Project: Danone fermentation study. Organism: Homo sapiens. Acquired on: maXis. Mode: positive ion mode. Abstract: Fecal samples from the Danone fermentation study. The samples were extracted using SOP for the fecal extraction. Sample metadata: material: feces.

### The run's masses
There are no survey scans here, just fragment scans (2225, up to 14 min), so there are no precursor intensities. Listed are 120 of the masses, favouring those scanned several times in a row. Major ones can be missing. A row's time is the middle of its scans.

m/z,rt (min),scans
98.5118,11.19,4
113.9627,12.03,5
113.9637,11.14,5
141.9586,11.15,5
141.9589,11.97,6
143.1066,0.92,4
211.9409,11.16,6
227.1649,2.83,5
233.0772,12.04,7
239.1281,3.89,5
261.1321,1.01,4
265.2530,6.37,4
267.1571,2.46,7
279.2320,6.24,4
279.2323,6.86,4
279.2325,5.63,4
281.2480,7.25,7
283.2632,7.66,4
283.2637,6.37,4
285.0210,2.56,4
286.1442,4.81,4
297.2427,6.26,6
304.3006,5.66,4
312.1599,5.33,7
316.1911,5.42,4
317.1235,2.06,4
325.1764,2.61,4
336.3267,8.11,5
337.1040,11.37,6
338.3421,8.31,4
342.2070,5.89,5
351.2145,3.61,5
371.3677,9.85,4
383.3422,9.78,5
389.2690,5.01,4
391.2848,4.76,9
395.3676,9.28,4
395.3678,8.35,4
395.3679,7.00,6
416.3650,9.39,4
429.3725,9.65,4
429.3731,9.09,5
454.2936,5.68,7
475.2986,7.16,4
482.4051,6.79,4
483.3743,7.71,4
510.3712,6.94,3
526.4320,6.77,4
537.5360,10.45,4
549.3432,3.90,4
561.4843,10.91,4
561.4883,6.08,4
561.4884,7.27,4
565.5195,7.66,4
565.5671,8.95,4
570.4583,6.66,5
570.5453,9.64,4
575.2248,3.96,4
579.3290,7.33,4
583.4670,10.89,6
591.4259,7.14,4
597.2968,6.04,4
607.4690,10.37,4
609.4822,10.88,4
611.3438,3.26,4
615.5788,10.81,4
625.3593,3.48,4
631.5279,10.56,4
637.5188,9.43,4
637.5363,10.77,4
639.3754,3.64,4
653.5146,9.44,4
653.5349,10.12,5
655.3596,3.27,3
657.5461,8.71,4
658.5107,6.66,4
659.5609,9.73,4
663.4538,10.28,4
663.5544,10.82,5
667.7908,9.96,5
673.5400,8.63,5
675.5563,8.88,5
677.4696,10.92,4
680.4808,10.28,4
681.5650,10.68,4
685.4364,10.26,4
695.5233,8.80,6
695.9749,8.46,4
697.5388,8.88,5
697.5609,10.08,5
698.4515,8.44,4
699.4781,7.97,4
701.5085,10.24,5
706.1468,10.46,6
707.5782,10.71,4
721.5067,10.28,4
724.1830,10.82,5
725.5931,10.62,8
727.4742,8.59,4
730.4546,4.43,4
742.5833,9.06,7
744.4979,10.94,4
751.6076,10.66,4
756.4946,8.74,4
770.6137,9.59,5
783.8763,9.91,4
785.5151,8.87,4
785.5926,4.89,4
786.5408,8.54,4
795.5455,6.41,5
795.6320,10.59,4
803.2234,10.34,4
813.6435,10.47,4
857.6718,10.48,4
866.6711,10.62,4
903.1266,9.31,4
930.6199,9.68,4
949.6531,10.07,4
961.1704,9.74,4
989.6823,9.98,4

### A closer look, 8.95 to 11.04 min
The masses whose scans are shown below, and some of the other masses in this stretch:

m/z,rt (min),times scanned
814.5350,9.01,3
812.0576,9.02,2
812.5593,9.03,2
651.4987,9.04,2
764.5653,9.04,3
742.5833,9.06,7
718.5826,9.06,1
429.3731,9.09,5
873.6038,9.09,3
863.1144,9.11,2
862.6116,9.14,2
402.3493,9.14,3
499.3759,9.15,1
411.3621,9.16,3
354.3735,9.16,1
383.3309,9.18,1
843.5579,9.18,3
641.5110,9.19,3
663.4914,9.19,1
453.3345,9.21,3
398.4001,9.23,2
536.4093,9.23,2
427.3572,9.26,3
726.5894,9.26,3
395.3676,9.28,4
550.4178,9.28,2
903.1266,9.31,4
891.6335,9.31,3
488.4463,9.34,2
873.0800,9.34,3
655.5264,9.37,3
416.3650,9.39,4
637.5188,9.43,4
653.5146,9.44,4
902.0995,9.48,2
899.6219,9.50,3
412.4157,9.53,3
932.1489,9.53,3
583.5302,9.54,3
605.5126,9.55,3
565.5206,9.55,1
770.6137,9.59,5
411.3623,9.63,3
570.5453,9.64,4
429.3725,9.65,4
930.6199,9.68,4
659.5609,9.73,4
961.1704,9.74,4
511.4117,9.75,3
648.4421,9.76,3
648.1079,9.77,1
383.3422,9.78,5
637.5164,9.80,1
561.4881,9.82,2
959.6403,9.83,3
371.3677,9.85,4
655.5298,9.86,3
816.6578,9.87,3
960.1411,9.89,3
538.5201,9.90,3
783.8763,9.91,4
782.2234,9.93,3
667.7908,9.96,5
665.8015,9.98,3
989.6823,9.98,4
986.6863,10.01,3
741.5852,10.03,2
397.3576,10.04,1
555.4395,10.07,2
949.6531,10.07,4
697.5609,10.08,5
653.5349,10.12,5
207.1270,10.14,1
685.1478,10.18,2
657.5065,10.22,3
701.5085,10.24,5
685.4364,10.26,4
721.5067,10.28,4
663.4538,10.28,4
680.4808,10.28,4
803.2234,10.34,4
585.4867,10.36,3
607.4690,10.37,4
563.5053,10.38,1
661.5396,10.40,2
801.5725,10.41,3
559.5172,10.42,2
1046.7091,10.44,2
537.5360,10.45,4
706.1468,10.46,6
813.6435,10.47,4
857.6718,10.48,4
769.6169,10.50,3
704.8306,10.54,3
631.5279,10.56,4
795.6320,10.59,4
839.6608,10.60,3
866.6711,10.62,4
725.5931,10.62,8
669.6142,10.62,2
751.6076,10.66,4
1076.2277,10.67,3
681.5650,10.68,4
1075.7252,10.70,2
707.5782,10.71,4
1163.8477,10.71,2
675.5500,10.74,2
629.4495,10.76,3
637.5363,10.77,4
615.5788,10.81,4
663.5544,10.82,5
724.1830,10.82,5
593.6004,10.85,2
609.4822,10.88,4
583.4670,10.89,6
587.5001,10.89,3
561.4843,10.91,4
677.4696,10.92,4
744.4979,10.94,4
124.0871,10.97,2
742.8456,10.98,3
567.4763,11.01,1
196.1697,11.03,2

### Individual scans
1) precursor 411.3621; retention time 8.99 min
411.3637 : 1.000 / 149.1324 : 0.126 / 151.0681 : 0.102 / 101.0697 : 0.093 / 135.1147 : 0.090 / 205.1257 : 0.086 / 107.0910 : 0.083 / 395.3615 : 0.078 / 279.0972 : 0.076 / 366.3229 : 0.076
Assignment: Tentative composition C29H47O+.

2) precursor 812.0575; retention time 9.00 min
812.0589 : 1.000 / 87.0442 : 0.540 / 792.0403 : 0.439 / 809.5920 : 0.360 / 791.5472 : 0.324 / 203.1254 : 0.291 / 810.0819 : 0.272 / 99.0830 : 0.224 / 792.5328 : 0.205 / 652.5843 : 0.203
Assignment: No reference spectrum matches. No formula scored well. By mass alone: 87.0442 C4H7O2+.

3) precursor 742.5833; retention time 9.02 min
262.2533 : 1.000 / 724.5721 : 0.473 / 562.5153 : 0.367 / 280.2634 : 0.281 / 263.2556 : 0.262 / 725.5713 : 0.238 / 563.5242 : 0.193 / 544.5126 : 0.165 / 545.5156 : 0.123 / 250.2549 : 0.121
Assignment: Likely formula C42H79NO9 ([M+H]+, ion C42H80NO9+). A better scan would help confirm this. Confidence 0.75.
Assigned peaks: 262.2533 C18H32N+ | 280.2634 C18H34NO+ | 545.5156 C33H69O5+ loss of C9H11NO4 | 724.5721 C42H78NO8+ loss of H2O

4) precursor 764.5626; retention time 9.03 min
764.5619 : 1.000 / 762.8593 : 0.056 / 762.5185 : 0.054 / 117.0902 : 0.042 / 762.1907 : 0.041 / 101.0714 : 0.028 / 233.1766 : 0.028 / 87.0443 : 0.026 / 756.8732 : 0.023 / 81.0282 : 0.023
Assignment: Appears at about the same time as scan 3, and the two masses fit one molecule, C42H79NO9, as [M+H]+ there and [M+Na]+ here. That would make the ion C42H79NNaO9+.

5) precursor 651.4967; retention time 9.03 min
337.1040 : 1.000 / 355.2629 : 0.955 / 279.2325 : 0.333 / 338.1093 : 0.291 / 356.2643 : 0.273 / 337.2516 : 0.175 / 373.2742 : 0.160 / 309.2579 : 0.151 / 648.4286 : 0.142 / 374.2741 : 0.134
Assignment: Tentative composition C42H67O5+.

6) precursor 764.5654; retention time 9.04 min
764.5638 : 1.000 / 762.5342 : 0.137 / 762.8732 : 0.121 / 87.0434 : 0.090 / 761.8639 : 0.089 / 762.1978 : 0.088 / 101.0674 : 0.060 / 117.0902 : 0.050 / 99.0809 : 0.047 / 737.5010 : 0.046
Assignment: Elutes with scan 3, and the two masses fit one molecule, C42H79NO9, as [M+H]+ there and [M+Na]+ here. The ion is then C42H79NNaO9+.

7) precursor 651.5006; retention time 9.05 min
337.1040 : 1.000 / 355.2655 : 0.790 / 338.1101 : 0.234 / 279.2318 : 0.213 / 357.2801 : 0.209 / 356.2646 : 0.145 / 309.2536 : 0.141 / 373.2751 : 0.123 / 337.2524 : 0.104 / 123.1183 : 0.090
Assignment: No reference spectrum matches. No formula scored well.

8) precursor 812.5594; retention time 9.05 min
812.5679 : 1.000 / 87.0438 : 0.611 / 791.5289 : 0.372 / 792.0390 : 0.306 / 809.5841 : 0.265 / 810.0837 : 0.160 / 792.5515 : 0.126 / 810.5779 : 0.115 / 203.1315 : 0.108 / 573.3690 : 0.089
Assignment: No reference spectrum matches. No formula scored well. By mass alone: 87.0438 C4H7O2+.

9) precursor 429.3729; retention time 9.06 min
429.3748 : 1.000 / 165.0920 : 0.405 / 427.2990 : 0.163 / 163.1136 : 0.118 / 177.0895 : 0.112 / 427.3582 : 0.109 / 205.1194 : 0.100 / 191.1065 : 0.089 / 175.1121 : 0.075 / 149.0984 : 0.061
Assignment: Composition C29H49O2+; not identified further.

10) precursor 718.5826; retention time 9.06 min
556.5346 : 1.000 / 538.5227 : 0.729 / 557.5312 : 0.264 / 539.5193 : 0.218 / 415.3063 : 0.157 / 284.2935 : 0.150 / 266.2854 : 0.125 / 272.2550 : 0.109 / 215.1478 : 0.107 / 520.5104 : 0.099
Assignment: Tentative composition C40H80NO9+. A better scan would help confirm this.

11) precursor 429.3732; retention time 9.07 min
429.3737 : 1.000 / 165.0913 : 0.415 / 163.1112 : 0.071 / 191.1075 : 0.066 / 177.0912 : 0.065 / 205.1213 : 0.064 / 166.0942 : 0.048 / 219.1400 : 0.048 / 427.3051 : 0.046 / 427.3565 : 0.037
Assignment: Composition C29H49O2+; not identified further. A better scan would help confirm this. Confidence 0.94.
Assigned peaks: 163.1112 C11H15O+ | 165.0913 C10H13O2+ | 177.0912 C11H13O2+ | 191.1075 C12H15O2+ | 429.3737 C29H49O2+ (precursor)

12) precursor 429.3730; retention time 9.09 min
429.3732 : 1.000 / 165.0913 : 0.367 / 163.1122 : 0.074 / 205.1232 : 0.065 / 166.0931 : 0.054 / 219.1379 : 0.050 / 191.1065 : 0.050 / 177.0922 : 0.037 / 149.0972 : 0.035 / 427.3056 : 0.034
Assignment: Likely formula C29H48O2 ([M+H]+, ion C29H49O2+). Confidence 0.72. Likely class: Prenol lipids.
Assigned peaks: 149.0972 C10H13O+ | 163.1122 C11H15O+ | 165.0913 C10H13O2+ | 191.1065 C12H15O2+ | 205.1232 C13H17O2+ | 219.1379 C14H19O2+ | 429.3732 C29H49O2+ (precursor)

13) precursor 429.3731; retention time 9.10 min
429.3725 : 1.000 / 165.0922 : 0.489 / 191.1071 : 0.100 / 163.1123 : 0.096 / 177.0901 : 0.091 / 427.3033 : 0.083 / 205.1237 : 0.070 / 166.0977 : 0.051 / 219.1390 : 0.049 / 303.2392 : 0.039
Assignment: Composition C29H49O2+; not identified further. A better scan would help confirm this.

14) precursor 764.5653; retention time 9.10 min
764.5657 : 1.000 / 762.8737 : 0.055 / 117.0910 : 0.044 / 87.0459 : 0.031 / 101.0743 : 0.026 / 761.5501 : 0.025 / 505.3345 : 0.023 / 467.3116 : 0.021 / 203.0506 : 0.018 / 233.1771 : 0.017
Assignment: Appears at about the same time as scan 3, and together they fit one molecule, C42H79NO9, as [M+H]+ there and [M+Na]+ here. So this ion is probably C42H79NNaO9+.

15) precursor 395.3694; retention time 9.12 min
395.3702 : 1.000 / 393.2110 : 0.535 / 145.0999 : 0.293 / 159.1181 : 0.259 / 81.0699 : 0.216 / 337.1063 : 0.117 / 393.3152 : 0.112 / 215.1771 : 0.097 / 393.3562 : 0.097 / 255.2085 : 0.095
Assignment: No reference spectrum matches. No formula scored well. By mass alone: 81.0699 C6H9+.

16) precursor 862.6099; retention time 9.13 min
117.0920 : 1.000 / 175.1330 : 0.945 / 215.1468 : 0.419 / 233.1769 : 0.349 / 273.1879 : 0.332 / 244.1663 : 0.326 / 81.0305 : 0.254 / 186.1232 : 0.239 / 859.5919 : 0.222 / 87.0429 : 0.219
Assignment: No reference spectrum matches. No formula scored well.

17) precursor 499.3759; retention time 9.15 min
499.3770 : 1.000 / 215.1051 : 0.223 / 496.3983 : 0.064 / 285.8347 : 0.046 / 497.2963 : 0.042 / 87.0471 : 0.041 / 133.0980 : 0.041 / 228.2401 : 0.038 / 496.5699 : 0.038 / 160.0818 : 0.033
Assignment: Tentative composition C30H52NaO4+.

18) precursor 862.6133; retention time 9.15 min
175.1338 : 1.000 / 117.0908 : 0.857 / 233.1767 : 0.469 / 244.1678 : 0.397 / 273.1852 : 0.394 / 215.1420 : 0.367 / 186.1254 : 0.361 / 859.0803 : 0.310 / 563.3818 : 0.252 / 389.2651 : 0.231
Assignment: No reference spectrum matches. No formula scored well. By mass alone: 117.0908 C6H13O2+.

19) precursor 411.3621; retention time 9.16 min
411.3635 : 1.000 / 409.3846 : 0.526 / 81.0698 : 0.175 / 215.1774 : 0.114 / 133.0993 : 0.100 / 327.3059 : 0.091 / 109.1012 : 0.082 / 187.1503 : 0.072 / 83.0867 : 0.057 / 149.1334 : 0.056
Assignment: Composition C29H47O+; not identified further.

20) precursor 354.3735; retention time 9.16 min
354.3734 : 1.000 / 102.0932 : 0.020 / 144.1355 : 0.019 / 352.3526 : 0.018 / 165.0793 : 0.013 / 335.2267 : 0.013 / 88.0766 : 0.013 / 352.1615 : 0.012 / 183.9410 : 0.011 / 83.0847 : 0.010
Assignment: Tentative composition C23H48NO+. A better scan would help confirm this.

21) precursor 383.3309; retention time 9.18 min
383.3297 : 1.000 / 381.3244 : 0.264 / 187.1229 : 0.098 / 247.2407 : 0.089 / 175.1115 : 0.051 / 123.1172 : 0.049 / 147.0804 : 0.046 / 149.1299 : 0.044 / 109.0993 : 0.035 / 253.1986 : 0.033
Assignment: Tentative composition C27H43O+. A better scan would help confirm this.

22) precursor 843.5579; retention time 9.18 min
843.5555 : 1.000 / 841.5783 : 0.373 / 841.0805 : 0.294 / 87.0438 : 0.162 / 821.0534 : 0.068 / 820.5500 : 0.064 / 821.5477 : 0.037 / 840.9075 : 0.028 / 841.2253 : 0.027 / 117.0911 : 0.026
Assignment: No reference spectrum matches. No formula scored well. By mass alone: 117.0911 C6H13O2+, 87.0438 C4H7O2+.

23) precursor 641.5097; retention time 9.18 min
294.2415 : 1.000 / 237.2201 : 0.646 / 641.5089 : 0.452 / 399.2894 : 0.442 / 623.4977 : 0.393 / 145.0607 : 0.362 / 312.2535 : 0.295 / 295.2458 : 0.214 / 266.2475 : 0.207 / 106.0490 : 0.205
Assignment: Tentative composition C36H69N2O7+. A better scan would help confirm this.

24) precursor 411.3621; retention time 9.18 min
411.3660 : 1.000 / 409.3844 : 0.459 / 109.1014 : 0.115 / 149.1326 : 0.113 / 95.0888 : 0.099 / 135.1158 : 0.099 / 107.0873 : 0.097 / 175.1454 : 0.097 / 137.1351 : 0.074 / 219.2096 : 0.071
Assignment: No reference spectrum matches. No formula scored well. By mass alone: 149.1326 C11H17+, 109.1014 C8H13+.

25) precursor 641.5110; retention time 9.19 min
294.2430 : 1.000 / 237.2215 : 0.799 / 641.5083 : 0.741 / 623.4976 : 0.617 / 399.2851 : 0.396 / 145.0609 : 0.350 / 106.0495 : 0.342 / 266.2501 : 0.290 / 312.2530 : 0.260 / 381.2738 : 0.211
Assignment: Likely formula C36H68N2O7 ([M+H]+, ion C36H69N2O7+). Confidence 0.99. Likely class: Carboxylic acids and derivatives.
Candidates for C36H68N2O7 [M+H]+, with the chance of each: Topostin D (D640), CCCCCCCCCCCCCC(CC(=O)NCC(=O)NC(CO)C(=O)O)OC(=O)CCCCCCCCCCCC(C)C 14% | CC(C)CCCCCCCCCCCC(=O)OC(CCCCCCCCCCC(C)C)CC(=O)NCC(=O)NC(CO)C(=O)O 14% | NAGlySer 15:0/16:0, CCCCCCCCCCCCCCC(=O)OC(CCCCCCCC)CCCCCCC(=O)NCC(=O)NC(CO)C(=O)O 4% | other 68%
Assigned peaks: 106.0495 C3H8NO3+ | 145.0609 C5H9N2O3+ | 237.2215 C16H29O+ | 294.2430 C18H32NO2+ | 312.2530 C18H34NO3+ | 381.2738 C21H37N2O4+ | 399.2851 C21H39N2O5+ | 641.5083 C36H69N2O7+ (precursor)

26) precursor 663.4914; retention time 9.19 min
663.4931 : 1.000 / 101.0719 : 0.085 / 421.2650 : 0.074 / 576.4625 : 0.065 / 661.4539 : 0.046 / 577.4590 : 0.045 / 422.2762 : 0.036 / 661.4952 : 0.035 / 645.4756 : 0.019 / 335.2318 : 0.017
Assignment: Elutes with scan 25, and the two masses fit one molecule, C36H68N2O7, as [M+H]+ there and [M+Na]+ here. The ion is then C36H68N2NaO7+.

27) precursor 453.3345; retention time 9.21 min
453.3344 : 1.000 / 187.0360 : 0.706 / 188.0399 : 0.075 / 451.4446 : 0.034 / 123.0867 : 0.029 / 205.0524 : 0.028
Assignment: Tentative composition C30H45O3+. A better scan would help confirm this.

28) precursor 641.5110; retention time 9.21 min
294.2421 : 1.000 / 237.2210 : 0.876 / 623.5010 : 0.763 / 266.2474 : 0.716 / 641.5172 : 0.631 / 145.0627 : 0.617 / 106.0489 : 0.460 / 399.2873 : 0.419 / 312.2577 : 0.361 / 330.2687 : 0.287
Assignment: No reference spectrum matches. No formula scored well. Neutral losses: H2O to 623.5010.

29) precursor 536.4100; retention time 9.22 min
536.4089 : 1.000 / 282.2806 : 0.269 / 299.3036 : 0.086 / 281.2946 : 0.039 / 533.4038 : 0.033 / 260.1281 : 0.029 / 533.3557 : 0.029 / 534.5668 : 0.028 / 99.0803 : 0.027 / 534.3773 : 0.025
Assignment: Tentative composition C35H54NO3+.

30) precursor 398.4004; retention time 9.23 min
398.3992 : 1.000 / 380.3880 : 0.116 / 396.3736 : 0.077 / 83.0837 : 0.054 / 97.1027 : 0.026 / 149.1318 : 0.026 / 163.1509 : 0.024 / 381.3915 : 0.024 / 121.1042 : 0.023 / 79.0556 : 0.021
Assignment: Tentative composition C25H52NO2+. A better scan would help confirm this.

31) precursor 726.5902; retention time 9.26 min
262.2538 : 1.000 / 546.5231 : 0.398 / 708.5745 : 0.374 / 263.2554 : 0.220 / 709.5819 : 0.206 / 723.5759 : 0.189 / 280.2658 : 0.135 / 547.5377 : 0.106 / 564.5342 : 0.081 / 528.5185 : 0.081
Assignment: Likely formula C42H79NO8 ([M+H]+, ion C42H80NO8+). Confidence 0.86. Likely class: Sphingolipids. A better scan would help confirm this.
Assigned peaks: 262.2538 C18H32N+ | 546.5231 C36H68NO2+ loss of C6H12O6 | 564.5342 C36H70NO3+ loss of C6H10O5

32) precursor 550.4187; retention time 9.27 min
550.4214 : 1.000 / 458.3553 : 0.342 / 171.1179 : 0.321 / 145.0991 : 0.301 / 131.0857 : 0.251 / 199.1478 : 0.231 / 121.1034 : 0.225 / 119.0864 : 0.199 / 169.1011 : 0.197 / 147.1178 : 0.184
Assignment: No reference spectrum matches. No formula scored well. By mass alone: 169.1011 C13H13+, 131.0857 C10H11+.

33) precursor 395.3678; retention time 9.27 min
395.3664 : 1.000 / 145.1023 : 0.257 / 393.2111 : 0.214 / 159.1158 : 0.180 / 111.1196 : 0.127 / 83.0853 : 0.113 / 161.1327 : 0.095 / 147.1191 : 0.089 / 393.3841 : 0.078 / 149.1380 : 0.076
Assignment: Tentative composition C29H47+.

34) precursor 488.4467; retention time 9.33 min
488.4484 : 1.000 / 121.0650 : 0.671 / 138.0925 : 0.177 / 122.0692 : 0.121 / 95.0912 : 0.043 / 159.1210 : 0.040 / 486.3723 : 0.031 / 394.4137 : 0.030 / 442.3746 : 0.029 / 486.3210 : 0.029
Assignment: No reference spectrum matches. Ranked ion formulas (unconfirmed): C32H58NO2+, score 0.15. By mass alone: 121.0650 C8H9O+.

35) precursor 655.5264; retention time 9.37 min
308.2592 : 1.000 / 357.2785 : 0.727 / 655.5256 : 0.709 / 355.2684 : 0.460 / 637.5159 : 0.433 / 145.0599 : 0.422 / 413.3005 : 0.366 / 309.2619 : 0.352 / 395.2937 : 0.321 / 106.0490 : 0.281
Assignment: Tentatively CC(C)CCCCCCCCCCCC(=O)OC(CCCCCCCCCCCC(C)C)CC(=O)NCC(=O)NC(CO)C(=O)O or a related isomer (C37H70N2O7, [M+H]+). Confidence 0.52.
Candidates for C37H70N2O7 [M+H]+, with the chance of each: CC(C)CCCCCCCCCCCC(=O)OC(CCCCCCCCCCCC(C)C)CC(=O)NCC(=O)NC(CO)C(=O)O 32% | NAGlySer 15:0/17:0, CCCCCCCCCCCCCCC(=O)OC(CCCCCCCC)CCCCCCCC(=O)NCC(=O)NC(CO)C(=O)O 3% | other 65%
Assigned peaks: 106.0490 C3H8NO3+ | 145.0599 C5H9N2O3+ | 308.2592 C19H34NO2+ | 357.2785 C24H37O2+ | 413.3005 C22H41N2O5+ | 637.5159 C37H69N2O6+ loss of H2O

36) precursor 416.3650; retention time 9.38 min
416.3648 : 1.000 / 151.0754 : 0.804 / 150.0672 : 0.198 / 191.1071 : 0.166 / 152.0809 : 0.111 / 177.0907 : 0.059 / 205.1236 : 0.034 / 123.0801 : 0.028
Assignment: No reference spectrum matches. Ranked ion formulas (unconfirmed): C24H51NO2P+, score 0.11.

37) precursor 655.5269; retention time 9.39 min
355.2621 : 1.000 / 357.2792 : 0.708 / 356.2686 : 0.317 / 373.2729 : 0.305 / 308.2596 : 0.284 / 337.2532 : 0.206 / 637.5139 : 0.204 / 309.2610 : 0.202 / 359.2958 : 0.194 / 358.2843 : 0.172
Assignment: Tentative composition C42H71O5+. A better scan would help confirm this.

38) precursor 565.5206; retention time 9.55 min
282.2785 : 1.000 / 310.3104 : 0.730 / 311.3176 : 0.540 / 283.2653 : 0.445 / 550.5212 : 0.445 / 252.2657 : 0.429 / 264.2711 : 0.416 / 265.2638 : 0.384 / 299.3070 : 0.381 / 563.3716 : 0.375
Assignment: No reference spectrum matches. No formula scored well.

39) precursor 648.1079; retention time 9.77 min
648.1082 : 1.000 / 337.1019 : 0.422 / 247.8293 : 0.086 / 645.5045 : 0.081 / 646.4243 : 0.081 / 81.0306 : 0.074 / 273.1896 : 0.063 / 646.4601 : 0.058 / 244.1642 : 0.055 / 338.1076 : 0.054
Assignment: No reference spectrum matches. No formula scored well.

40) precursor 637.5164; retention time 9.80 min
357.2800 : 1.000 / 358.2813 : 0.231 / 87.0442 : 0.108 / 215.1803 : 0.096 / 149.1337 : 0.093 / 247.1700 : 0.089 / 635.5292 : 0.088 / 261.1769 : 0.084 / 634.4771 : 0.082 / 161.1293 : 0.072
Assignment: Tentative composition C40H70NaO4+. Confidence 0.57.
Assigned peaks: 87.0442 C4H7O2+ | 215.1803 C16H23+ | 247.1700 C16H23O2+ | 357.2800 C24H37O2+

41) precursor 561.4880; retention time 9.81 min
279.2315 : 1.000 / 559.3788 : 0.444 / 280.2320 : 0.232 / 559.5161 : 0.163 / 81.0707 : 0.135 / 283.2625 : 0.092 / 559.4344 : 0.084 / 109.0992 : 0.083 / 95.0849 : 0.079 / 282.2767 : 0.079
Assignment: Composition C36H65O4+; not identified further. A better scan would help confirm this. Confidence 0.93.
Assigned peaks: 81.0707 C6H9+ | 95.0849 C7H11+ | 279.2315 C18H31O2+ | 283.2625 C18H35O2+

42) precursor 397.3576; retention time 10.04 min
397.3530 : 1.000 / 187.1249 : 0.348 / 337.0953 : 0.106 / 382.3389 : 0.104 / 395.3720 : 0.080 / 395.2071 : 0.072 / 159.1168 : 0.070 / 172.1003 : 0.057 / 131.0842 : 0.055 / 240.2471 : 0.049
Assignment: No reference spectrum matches. No formula scored well. By mass alone: 159.1168 C12H15+.

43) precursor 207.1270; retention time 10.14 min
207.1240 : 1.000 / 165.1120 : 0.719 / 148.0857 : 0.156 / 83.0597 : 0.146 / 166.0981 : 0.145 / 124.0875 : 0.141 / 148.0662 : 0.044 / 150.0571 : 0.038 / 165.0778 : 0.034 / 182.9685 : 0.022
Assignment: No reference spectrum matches. No formula scored well.

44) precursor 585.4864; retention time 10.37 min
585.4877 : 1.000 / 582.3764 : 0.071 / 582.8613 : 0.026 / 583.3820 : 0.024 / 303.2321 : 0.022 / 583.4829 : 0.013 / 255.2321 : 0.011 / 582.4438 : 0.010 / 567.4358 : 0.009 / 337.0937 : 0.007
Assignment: Tentative composition C38H65O4+. A better scan would help confirm this.

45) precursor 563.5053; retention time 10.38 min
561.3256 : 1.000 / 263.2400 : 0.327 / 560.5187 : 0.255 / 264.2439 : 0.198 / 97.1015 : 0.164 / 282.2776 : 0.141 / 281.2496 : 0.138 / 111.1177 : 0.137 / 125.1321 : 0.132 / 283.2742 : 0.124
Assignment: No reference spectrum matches. No formula scored well. By mass alone: 125.1321 C9H17+, 97.1015 C7H13+.

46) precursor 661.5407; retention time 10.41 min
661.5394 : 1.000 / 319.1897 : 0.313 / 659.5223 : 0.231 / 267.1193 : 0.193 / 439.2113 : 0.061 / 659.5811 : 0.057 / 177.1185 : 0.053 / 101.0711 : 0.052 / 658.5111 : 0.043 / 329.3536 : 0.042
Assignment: Tentative composition C41H73O6+.

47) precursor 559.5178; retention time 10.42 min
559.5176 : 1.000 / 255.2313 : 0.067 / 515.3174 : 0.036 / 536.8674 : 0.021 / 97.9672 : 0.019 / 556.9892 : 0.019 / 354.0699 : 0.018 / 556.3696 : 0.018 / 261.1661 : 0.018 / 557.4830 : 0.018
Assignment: Composition C34H68N2NaO2+; not identified further. This ion alone may not settle the call.

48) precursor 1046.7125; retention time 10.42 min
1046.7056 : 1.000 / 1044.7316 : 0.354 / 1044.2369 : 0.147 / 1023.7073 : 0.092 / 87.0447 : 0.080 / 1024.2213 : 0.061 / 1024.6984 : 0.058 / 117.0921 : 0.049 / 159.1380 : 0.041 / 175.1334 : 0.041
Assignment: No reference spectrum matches. No formula scored well. By mass alone: 159.1380 C9H19O2+, 87.0447 C4H7O2+.

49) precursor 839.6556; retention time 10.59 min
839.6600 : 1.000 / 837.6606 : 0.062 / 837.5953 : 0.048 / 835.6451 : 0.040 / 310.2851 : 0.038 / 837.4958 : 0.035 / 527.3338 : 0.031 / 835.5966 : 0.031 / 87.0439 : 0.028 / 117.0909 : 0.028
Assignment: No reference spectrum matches. No formula scored well. By mass alone: 117.0909 C6H13O2+, 87.0439 C4H7O2+.

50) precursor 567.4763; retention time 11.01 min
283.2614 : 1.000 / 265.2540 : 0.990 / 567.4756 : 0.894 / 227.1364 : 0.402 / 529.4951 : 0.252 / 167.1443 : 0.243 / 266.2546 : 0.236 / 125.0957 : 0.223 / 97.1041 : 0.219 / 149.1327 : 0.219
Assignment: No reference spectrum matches. No formula scored well. By mass alone: 149.1327 C11H17+.

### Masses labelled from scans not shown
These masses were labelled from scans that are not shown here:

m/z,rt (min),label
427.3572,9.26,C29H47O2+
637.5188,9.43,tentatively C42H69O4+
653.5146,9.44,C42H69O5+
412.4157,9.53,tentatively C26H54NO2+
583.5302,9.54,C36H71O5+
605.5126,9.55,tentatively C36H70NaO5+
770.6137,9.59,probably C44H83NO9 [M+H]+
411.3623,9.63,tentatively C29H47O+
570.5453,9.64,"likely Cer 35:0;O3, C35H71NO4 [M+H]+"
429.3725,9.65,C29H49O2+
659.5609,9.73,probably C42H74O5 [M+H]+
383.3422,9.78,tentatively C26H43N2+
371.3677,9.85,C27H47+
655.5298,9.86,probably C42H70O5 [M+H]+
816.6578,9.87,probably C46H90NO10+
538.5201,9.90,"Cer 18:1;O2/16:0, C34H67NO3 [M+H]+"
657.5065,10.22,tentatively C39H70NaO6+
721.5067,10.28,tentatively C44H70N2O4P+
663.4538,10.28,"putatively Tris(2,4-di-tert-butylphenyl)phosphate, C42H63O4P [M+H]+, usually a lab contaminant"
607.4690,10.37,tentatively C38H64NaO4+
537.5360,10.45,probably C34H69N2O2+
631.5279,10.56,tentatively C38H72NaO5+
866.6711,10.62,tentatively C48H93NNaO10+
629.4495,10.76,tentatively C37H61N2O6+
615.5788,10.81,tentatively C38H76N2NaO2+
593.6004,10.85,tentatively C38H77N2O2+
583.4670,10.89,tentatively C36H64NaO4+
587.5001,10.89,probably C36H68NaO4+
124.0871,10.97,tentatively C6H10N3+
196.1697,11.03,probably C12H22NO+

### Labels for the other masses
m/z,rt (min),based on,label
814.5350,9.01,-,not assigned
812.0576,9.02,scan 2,not assigned
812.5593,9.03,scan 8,not assigned
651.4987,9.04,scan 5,tentatively C42H67O5+
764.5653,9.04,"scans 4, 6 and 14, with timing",probably [M+Na]+ of the molecule that gives 742.5833 (C42H79NO9)
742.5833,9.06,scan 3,probably C42H79NO9 [M+H]+
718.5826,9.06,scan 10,tentatively C40H80NO9+
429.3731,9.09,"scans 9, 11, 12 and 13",probably C29H48O2 [M+H]+
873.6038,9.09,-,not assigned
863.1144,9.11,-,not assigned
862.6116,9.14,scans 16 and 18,not assigned
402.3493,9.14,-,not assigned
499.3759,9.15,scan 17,tentatively C30H52NaO4+
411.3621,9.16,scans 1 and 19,tentatively C29H47O+
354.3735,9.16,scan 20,tentatively C23H48NO+
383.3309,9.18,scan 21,tentatively C27H43O+
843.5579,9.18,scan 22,not assigned
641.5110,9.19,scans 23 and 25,probably C36H68N2O7 [M+H]+
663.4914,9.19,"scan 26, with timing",probably [M+Na]+ of the molecule that gives 641.5110 (C36H68N2O7)
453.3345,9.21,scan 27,tentatively C30H45O3+
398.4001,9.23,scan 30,tentatively C25H52NO2+
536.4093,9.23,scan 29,tentatively C35H54NO3+
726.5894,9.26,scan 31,probably C42H79NO8 [M+H]+
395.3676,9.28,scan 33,tentatively C29H47+
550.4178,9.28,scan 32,not assigned
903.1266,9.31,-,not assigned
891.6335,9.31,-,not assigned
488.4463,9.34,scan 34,not assigned
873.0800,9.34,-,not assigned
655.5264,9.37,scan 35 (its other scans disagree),"tentatively CC(C)CCCCCCCCCCCC(=O)OC(CCCCCCCCCCCC(C)C)CC(=O)NCC(=O)NC(CO)C(=O)O or an isomer, C37H70N2O7 [M+H]+"
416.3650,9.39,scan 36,not assigned
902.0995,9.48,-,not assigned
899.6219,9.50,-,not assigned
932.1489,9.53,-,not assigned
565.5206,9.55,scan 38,not assigned
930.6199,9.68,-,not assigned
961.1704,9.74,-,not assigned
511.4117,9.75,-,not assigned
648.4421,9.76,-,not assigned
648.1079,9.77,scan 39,not assigned
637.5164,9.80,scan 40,tentatively C40H70NaO4+
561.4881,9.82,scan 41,probably C36H65O4+
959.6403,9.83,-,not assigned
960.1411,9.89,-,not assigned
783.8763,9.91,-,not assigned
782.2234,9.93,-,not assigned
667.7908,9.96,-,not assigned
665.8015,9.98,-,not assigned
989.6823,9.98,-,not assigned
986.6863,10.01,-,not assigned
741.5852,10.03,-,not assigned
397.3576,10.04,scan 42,not assigned
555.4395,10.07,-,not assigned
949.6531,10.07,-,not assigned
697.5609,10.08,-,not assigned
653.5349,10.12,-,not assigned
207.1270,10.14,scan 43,not assigned
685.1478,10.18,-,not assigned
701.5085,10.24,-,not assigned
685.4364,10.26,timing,"probably [M+Na]+ of the molecule that gives 663.4538 (putatively Tris(2,4-di-tert-butylphenyl)phosphate), usually a lab contaminant"
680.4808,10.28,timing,"probably [M+NH4]+ of the molecule that gives 663.4538 (putatively Tris(2,4-di-tert-butylphenyl)phosphate), usually a lab contaminant"
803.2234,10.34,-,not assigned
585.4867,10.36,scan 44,tentatively C38H65O4+
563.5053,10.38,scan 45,not assigned
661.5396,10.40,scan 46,tentatively C41H73O6+
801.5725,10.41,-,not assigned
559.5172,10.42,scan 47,probably C34H68N2NaO2+
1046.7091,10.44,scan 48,not assigned
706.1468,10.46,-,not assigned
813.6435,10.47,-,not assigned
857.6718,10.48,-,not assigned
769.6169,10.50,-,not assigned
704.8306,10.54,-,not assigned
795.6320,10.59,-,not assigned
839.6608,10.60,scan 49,not assigned
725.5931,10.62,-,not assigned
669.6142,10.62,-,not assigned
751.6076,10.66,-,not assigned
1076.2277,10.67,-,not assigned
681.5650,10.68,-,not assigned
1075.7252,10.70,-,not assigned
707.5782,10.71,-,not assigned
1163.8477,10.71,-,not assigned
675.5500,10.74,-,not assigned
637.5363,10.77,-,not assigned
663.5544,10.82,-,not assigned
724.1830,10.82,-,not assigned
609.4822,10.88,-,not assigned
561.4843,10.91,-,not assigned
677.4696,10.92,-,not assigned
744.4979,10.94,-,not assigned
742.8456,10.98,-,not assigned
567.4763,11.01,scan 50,not assigned

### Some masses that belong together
- At 9.06 min, 2 masses probably come from one molecule, C42H79NO9: 742.5833 [M+H]+ and 764.5653 [M+Na]+.
- At 9.19 min, 2 masses probably come from one molecule, C36H68N2O7: 641.5110 [M+H]+ and 663.4914 [M+Na]+.
- At 10.28 min, 3 masses probably come from one molecule, putatively Tris(2,4-di-tert-butylphenyl)phosphate (C42H63O4P), usually a lab contaminant: 663.4538 [M+H]+, 685.4364 [M+Na]+ and 680.4808 [M+NH4]+.